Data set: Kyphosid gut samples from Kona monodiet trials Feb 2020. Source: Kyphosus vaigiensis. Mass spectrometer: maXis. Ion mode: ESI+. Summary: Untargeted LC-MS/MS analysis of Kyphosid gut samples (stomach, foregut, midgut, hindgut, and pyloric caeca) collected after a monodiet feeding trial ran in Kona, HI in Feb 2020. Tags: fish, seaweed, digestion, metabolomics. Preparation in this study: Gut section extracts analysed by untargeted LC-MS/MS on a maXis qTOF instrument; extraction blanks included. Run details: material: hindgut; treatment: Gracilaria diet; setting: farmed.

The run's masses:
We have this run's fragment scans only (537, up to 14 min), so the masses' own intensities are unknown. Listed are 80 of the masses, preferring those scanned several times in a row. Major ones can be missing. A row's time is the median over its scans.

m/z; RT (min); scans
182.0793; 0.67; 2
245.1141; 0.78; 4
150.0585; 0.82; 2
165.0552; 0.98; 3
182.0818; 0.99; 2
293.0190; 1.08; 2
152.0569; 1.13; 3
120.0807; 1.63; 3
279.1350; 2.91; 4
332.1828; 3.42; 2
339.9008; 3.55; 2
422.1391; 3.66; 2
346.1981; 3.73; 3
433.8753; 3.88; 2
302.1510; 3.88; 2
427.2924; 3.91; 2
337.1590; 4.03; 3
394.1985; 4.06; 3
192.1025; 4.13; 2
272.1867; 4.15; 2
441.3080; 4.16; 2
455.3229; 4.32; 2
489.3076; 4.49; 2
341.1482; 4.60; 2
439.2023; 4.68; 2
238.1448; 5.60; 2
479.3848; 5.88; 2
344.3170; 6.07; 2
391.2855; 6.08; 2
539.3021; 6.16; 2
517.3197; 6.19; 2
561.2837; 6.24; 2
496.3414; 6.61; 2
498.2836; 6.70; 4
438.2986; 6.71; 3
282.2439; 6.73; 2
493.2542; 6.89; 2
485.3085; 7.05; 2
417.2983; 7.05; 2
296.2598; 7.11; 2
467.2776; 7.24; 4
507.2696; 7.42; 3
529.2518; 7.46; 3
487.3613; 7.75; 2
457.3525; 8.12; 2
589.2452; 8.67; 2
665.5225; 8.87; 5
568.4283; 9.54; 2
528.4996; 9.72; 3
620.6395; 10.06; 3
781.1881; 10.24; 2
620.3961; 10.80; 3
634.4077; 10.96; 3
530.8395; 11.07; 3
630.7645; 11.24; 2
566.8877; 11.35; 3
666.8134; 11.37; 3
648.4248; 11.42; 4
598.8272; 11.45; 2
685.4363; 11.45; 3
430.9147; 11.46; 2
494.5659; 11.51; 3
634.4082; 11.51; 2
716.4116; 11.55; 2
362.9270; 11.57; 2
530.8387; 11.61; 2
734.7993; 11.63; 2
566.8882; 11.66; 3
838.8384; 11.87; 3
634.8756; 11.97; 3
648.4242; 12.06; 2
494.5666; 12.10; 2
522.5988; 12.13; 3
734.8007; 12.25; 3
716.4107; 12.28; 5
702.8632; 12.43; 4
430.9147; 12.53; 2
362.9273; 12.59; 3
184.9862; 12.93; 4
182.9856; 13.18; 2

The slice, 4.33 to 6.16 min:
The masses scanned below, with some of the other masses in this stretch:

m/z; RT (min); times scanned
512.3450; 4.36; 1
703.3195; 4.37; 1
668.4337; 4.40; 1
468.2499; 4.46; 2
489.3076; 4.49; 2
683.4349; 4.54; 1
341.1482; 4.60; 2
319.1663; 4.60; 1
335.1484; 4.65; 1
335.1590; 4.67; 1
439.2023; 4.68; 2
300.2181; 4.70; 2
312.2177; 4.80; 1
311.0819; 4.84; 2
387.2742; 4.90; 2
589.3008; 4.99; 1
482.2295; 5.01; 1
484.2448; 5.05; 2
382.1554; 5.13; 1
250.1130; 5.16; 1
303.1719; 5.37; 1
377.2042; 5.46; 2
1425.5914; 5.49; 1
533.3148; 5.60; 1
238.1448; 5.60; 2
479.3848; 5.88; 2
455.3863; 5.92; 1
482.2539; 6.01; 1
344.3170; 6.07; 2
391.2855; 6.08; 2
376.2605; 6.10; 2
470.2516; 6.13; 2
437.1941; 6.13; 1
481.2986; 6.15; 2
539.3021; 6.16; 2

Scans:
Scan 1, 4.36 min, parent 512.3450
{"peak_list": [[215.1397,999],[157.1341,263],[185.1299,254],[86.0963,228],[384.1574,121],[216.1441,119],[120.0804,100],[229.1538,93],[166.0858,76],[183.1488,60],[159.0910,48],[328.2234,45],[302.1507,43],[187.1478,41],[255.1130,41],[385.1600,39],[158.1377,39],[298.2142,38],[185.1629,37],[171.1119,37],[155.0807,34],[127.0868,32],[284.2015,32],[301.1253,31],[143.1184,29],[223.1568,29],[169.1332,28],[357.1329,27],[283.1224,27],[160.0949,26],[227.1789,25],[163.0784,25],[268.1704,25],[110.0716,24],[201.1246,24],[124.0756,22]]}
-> Likely formula C25H45N5O6 ([M+H]+, ion C25H46N5O6+).
Ranked candidates for C25H45N5O6 [M+H]+: CCC(C)C(NC(=O)C(C)N)C(=O)NC(CC(C)C)C(=O)N1CCCC1C(=O)NC(C(=O)O)C(C)C (in silico), p=0.04 | CC(C)CC(NC(=O)C(C)N)C(=O)NC(CC(C)C)C(=O)N1CCCC1C(=O)NC(C(=O)O)C(C)C (in silico), p=0.04 | CCC(C)C(NC(=O)C(C)N)C(=O)NC(C(=O)N1CCCC1C(=O)NC(C(=O)O)C(C)C)C(C)CC (in silico), p=0.03 | other, p=0.89
Annotated peaks: 86.0963 = C5H12N+ | 120.0804 = C8H10N+ | 157.1341 = C8H17N2O+ | 159.0910 = C10H11N2+ | 166.0858 = C9H12NO2+ | 183.1488 = C10H19N2O+ | 187.1478 = C14H19+ | 215.1397 = C10H19N2O3+ | 229.1538 = C11H21N2O3+ | 255.1130 = C15H15N2O2+ | 328.2234 = C16H30N3O4+

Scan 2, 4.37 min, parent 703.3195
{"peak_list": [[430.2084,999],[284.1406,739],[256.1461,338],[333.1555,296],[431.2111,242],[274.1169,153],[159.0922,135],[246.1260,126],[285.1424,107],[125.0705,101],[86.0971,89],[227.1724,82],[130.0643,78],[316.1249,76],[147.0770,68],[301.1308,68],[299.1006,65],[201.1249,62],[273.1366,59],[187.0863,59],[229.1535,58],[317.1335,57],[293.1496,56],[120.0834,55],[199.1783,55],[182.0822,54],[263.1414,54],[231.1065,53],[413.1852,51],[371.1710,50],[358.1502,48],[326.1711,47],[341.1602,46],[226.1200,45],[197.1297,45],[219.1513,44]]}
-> [M+H]+ of C35H42N8O8; probably NC(=O)CCC(NC(=O)C(Cc1c[nH]c2ccccc12)NC(=O)C1CCCN1C(=O)C(Cc1c[nH]c2ccccc12)NC(=O)C(N)CO)C(=O)O or a near isomer. Class: Polypeptides.
Annotated peaks: 86.0971 = C5H12N+ | 125.0705 = C6H9N2O+ | 130.0643 = C9H8N+ | 147.0770 = C5H11N2O3+ | 159.0922 = C10H11N2+ | 187.0863 = C11H11N2O+ | 227.1724 = C8H19N8+ | 229.1535 = C11H21N2O3+ | 246.1260 = C15H18O3+• | 256.1461 = C17H20O2+• | 299.1006 = C12H11N8O2+ | 316.1249 = C11H18N5O6+ | 430.2084 = C21H28N5O5+

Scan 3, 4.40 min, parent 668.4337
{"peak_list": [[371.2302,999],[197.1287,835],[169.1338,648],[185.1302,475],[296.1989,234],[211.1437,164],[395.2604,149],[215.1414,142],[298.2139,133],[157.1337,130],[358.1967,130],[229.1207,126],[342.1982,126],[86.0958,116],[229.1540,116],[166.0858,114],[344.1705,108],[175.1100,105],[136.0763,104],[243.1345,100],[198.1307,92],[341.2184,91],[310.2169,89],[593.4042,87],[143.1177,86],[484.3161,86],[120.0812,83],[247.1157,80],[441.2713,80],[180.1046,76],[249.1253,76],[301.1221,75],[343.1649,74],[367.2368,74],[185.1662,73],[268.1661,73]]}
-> Likely formula C32H57N7O8 ([M+H]+, ion C32H58N7O8+). Class: Polypeptides.
Annotated peaks: 86.0958 = C5H12N+ | 120.0812 = C8H10N+ | 136.0763 = C8H10NO+ | 143.1177 = C7H15N2O+ | 157.1337 = C8H17N2O+ | 166.0858 = C9H12NO2+ | 169.1338 = C9H17N2O+ | 175.1100 = C10H13N3+• | 197.1287 = C10H17N2O2+ | 211.1437 = C11H19N2O2+ | 215.1414 = C13H17N3+• | 229.1540 = C11H21N2O3+ | 247.1157 = C7H15N6O4+ | 268.1661 = C13H22N3O3+ | 301.1221 = C21H17O2+ | 310.2169 = C21H28NO+ | 367.2368 = C23H31N2O2+ | 395.2604 = C15H35N6O6+ | 441.2713 = C21H37N4O6+ | 593.4042 = C30H53N6O6+

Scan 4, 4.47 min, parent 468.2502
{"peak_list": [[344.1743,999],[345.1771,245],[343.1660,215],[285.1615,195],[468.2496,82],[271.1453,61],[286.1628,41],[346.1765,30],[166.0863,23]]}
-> Best ion formula, uncertain: C26H34N3O5+. May be an in-source fragment.
Annotated peaks: 271.1453 = C16H19N2O2+ | 343.1660 = C19H23N2O4+ | 344.1743 = C19H24N2O4+• | 468.2496 = C26H34N3O5+ precursor

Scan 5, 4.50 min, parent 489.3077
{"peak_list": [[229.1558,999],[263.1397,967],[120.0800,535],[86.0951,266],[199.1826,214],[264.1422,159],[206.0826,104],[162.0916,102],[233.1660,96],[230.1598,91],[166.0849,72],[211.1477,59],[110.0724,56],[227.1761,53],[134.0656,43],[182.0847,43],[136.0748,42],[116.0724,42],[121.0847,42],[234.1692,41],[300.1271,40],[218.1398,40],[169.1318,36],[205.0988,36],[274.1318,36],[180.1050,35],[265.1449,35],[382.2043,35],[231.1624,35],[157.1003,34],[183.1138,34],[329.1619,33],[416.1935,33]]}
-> Likely formula C26H40N4O5 ([M+H]+, ion C26H41N4O5+).
Annotated peaks: 120.0800 = C8H10N+ | 136.0748 = C8H10NO+ | 162.0916 = C10H12NO+ | 206.0826 = C14H10N2+• | 211.1477 = C16H19+ | 227.1761 = C12H23N2O2+ | 229.1558 = C11H21N2O3+ | 233.1660 = C14H21N2O+ | 263.1397 = C14H19N2O3+

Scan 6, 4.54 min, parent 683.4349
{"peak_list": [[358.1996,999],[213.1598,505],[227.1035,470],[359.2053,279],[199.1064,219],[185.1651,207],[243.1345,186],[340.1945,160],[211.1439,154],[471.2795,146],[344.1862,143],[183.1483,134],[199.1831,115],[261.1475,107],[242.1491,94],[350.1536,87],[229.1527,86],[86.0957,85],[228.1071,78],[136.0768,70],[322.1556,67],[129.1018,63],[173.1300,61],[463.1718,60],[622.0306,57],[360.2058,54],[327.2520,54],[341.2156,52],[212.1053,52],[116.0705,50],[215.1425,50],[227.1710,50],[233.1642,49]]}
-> Best ion formula, uncertain: C33H59N6O9+.
Annotated peaks: 86.0957 = C5H12N+ | 116.0705 = C5H10NO2+ | 129.1018 = C6H13N2O+ | 183.1483 = C10H19N2O+ | 185.1651 = C10H21N2O+ | 199.1064 = C7H13N5O2+• | 211.1439 = C11H19N2O2+ | 213.1598 = C11H21N2O2+ | 215.1425 = C15H19O+ | 233.1642 = C14H21N2O+ | 242.1491 = C11H20N3O3+ | 261.1475 = C16H21O3+ | 322.1556 = C19H20N3O2+ | 327.2520 = C19H35O4+

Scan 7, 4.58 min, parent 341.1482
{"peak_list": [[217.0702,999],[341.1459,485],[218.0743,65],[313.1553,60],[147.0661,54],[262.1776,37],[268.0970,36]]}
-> Likely formula C17H22N2O4 ([M+Na]+, ion C17H22N2NaO4+). Another ion of the same compound would help confirm this.
Annotated peaks: 217.0702 = C10H12NNaO3+• | 341.1459 = C17H22N2NaO4+ precursor

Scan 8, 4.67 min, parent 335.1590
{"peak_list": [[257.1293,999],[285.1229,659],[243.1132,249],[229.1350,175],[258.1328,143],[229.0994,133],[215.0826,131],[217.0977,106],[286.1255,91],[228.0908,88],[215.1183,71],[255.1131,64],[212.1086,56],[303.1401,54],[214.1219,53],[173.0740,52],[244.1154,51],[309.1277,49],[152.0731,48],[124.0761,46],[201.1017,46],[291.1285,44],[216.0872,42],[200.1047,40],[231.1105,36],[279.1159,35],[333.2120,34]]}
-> Likely formula C17H22N2O5 ([M+H]+, ion C17H23N2O5+).
Annotated peaks: 124.0761 = C7H10NO+ | 201.1017 = C12H13N2O+ | 214.1219 = C14H16NO+ | 215.0826 = C12H11N2O2+ | 215.1183 = C13H15N2O+ | 217.0977 = C12H13N2O2+ | 243.1132 = C14H15N2O2+ | 255.1131 = C15H15N2O2+ | 257.1293 = C15H17N2O2+ | 285.1229 = C16H17N2O3+

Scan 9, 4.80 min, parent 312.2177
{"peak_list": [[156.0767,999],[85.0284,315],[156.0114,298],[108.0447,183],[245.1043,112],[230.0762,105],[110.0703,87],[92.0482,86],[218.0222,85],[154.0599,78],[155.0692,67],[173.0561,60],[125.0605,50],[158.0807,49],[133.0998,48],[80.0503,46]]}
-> By mass alone: 110.0703 C5H8N3+, 108.0447 C6H6NO+, 85.0284 C4H5O2+. Formula: undetermined. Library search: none.

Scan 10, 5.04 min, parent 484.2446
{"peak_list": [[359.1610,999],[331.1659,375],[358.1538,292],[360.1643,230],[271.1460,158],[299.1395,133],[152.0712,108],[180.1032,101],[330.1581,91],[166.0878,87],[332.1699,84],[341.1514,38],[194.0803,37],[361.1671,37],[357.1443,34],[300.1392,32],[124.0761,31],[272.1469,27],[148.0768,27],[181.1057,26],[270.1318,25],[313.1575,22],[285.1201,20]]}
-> Ion formula C26H34N3O6+; adduct and structure open. A better scan would help confirm this.
Annotated peaks: 152.0712 = C8H10NO2+ | 299.1395 = C17H19N2O3+ | 331.1659 = C18H23N2O4+ | 358.1538 = C19H22N2O5+• | 359.1610 = C19H23N2O5+

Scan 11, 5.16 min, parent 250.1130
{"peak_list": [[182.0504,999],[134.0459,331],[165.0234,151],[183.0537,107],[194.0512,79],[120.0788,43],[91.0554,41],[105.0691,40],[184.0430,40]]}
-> Likely formula C11H15N5S ([M+H]+, ion C11H16N5S+). Class: Imidazopyrimidines.
Ranked candidates for C11H15N5S [M+H]+: N-(3-methylbut-2-enyl)-2-methylsulfanyl-7H-purin-6-amine, CSc1nc(NCC=C(C)C)c2[nH]cnc2n1, p=0.34 | other, p=0.66
Annotated peaks: 105.0691 = C8H9+ | 134.0459 = C5H4N5+ | 165.0234 = C6H5N4S+ | 182.0504 = C6H8N5S+

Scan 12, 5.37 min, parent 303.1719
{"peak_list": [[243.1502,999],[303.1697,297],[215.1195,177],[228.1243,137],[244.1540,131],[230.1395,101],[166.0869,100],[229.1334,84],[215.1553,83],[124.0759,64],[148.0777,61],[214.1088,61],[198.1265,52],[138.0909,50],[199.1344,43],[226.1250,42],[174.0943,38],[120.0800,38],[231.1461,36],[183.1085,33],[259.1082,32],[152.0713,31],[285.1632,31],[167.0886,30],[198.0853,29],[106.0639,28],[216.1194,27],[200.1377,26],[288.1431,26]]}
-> [M+H]+ of C17H22N2O3; a weak lead is CCC1=C(C)C(=O)NC1=Cc1[nH]c(C)c(CCC(=O)O)c1C or something close to it. Class: Tetrapyrroles and derivatives.
Ranked candidates for C17H22N2O3 [M+H]+: CCC1=C(C)C(=O)NC1=Cc1[nH]c(C)c(CCC(=O)O)c1C, p=0.20 | CCC1=C(CC)C(=Cc2[nH]cc(CCC(=O)O)c2C)NC1=O, p=0.04 | CCC1=C(C)C(=O)NC1=Cc1cc(C)c(CCCC(=O)O)[nH]1, p=0.03 | other, p=0.73
Annotated peaks: 124.0759 = C7H10NO+ | 138.0909 = C8H12NO+ | 166.0869 = C9H12NO2+ | 198.1265 = C14H16N+ | 215.1553 = C14H19N2+ | 228.1243 = C14H16N2O+• | 229.1334 = C14H17N2O+ | 243.1502 = C15H19N2O+ | 303.1697 = C17H23N2O3+ precursor

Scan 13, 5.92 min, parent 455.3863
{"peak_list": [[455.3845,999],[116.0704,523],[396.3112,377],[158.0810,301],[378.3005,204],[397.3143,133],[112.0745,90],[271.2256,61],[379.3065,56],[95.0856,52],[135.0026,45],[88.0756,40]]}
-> Ion formula C26H51N2O4+; adduct and structure open. Class: Carboxylic acids and derivatives.
Annotated peaks: 88.0756 = C4H10NO+ | 95.0856 = C7H11+ | 116.0704 = C5H10NO2+ | 158.0810 = C7H12NO3+ | 271.2256 = C16H31O3+ | 378.3005 = C23H40NO3+ | 396.3112 = C23H42NO4+ | 455.3845 = C26H51N2O4+ precursor

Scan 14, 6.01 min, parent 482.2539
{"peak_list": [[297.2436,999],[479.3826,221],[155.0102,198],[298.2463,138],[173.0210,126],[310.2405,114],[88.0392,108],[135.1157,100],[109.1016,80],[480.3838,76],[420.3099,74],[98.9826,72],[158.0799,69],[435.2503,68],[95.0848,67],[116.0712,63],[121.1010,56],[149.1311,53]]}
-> C21H41NO9P+ fits the precursor's mass; [M+H]+ of C21H40NO9P. Structure not assigned.
Annotated peaks: 88.0392 = C3H6NO2+ | 95.0848 = C7H11+ | 109.1016 = C8H13+ | 116.0712 = C5H10NO2+ | 121.1010 = C9H13+ | 135.1157 = C10H15+ | 155.0102 = C3H8O5P+ | 173.0210 = C3H10O6P+ | 297.2436 = C18H33O3+

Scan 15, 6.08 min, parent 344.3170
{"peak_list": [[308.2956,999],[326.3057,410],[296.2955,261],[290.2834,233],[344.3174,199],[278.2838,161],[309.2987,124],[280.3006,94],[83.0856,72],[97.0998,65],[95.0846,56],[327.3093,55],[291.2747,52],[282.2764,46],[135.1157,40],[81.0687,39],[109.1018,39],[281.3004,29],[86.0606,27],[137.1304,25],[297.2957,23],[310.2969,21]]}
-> Likely formula C20H41NO3 ([M+H]+, ion C20H42NO3+).
Annotated peaks: 83.0856 = C6H11+ | 95.0846 = C7H11+ | 278.2838 = C19H36N+ | 280.3006 = C19H38N+ | 290.2834 = C20H36N+ | 296.2955 = C19H38NO+ | 308.2956 = C20H38NO+ | 326.3057 = C20H40NO2+ | 344.3174 = C20H42NO3+ precursor

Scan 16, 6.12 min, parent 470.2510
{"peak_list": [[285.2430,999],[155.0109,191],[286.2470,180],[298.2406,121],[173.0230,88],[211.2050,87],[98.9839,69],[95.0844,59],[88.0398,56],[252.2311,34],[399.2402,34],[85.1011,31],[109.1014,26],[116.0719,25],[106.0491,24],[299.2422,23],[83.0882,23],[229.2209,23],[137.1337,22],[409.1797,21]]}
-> Ion formula C20H41NO9P+; adduct and structure open.
Annotated peaks: 88.0398 = C3H6NO2+ | 98.9839 = H4O4P+ | 155.0109 = C3H8O5P+ | 211.2050 = C14H27O+ | 285.2430 = C17H33O3+

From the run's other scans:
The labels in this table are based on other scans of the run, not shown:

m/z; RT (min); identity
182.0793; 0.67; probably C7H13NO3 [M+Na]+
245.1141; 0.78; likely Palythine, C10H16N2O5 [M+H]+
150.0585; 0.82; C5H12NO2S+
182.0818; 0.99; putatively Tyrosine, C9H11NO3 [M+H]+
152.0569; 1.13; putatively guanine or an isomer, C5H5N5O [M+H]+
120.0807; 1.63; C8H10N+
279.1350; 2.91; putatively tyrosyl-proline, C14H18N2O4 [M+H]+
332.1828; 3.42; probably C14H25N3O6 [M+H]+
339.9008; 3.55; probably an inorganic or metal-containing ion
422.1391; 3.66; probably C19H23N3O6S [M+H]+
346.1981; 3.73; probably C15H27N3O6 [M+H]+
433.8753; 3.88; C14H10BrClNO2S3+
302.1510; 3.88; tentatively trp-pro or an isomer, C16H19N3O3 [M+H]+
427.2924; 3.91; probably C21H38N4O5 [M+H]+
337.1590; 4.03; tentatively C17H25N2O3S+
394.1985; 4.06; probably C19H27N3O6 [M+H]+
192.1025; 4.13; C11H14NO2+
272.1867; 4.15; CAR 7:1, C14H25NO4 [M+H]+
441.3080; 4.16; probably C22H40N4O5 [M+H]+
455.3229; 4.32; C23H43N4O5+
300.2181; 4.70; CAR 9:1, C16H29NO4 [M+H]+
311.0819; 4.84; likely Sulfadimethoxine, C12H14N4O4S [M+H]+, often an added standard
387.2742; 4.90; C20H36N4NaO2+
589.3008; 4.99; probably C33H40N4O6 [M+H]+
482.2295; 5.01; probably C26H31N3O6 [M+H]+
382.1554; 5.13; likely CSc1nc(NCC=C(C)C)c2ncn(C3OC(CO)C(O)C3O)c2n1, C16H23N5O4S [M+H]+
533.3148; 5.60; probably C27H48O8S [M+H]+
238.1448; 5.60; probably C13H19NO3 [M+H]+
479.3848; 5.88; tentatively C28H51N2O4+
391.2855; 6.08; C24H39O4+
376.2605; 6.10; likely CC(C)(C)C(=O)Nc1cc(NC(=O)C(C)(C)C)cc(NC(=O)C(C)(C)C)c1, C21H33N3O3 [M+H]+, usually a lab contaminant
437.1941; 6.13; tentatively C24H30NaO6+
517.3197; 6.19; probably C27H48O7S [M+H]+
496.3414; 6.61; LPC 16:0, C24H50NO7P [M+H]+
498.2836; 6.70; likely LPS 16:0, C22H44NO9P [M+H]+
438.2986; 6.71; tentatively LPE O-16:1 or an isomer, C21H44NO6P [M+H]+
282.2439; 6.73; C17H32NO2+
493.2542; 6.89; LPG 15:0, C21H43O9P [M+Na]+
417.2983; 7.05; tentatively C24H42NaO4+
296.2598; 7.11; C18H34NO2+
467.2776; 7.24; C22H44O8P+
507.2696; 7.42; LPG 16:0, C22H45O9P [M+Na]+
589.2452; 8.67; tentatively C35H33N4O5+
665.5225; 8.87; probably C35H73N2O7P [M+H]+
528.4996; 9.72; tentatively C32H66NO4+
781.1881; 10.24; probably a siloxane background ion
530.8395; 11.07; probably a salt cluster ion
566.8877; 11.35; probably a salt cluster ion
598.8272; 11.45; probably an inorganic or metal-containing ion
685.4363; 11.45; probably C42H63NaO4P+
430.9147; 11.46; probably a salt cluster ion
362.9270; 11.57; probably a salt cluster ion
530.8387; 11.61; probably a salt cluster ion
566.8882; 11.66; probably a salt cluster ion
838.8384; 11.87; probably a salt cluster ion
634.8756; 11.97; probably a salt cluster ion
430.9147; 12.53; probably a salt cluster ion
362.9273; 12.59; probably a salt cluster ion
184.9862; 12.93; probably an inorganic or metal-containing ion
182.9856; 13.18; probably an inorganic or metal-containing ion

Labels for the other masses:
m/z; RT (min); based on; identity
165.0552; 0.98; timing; probably [M+H-NH3]+ of the molecule that gives 182.0818 (putatively Tyrosine)
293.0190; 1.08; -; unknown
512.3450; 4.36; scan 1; probably C25H45N5O6 [M+H]+
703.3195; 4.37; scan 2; likely NC(=O)CCC(NC(=O)C(Cc1c[nH]c2ccccc12)NC(=O)C1CCCN1C(=O)C(Cc1c[nH]c2ccccc12)NC(=O)C(N)CO)C(=O)O or an isomer, C35H42N8O8 [M+H]+
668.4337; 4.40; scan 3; probably C32H57N7O8 [M+H]+
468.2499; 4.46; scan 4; tentatively C26H34N3O5+
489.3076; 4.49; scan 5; probably C26H40N4O5 [M+H]+
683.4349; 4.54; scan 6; tentatively C33H59N6O9+
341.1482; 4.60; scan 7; probably C17H22N2O4 [M+Na]+
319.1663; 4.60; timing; probably [M+H]+ of the molecule that gives 341.1482 (C17H22N2O4)
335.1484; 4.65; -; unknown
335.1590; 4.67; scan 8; probably C17H22N2O5 [M+H]+
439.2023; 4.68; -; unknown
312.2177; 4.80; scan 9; unknown
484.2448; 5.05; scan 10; probably C26H34N3O6+
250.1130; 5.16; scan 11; probably C11H15N5S [M+H]+
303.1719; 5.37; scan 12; tentatively CCC1=C(C)C(=O)NC1=Cc1[nH]c(C)c(CCC(=O)O)c1C or an isomer, C17H22N2O3 [M+H]+
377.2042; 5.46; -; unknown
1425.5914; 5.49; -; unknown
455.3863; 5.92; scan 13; C26H51N2O4+
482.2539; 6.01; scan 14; probably C21H40NO9P [M+H]+
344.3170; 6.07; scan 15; probably C20H41NO3 [M+H]+
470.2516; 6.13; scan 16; C20H41NO9P+
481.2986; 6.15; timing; probably [M+H-2H2O]+ of the molecule that gives 517.3197 (C27H48O7S)
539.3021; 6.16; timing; probably [M+Na]+ of the molecule that gives 517.3197 (C27H48O7S)
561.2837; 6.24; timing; probably [M+2Na-H]+ of the molecule that gives 517.3197 (C27H48O7S)
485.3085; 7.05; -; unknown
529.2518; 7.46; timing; probably [M+2Na-H]+ of the molecule that gives 507.2696 (LPG 16:0)
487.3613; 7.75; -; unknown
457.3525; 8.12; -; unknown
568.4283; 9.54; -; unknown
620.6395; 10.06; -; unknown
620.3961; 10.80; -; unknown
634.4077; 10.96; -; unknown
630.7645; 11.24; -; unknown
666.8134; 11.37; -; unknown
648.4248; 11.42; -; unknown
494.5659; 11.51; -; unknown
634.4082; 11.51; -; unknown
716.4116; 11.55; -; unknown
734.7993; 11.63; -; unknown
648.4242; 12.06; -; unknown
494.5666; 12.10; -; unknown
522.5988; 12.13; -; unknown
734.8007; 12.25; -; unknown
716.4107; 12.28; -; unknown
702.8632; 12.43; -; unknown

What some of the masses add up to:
- At 0.99 min, 2 masses probably come from one molecule, putatively Tyrosine (C9H11NO3): 182.0818 [M+H]+ and 165.0552 [M+H-NH3]+.
- At 4.60 min, 2 masses probably come from one molecule, C17H22N2O4: 341.1482 [M+Na]+ and 319.1663 [M+H]+.
- At 6.19 min, 4 masses probably come from one molecule, C27H48O7S: 517.3197 [M+H]+, 539.3021 [M+Na]+, 481.2986 [M+H-2H2O]+ and 561.2837 [M+2Na-H]+.
- At 7.42 min, 2 masses probably come from one molecule, LPG 16:0 (C22H45O9P): 507.2696 [M+Na]+ and 529.2518 [M+2Na-H]+.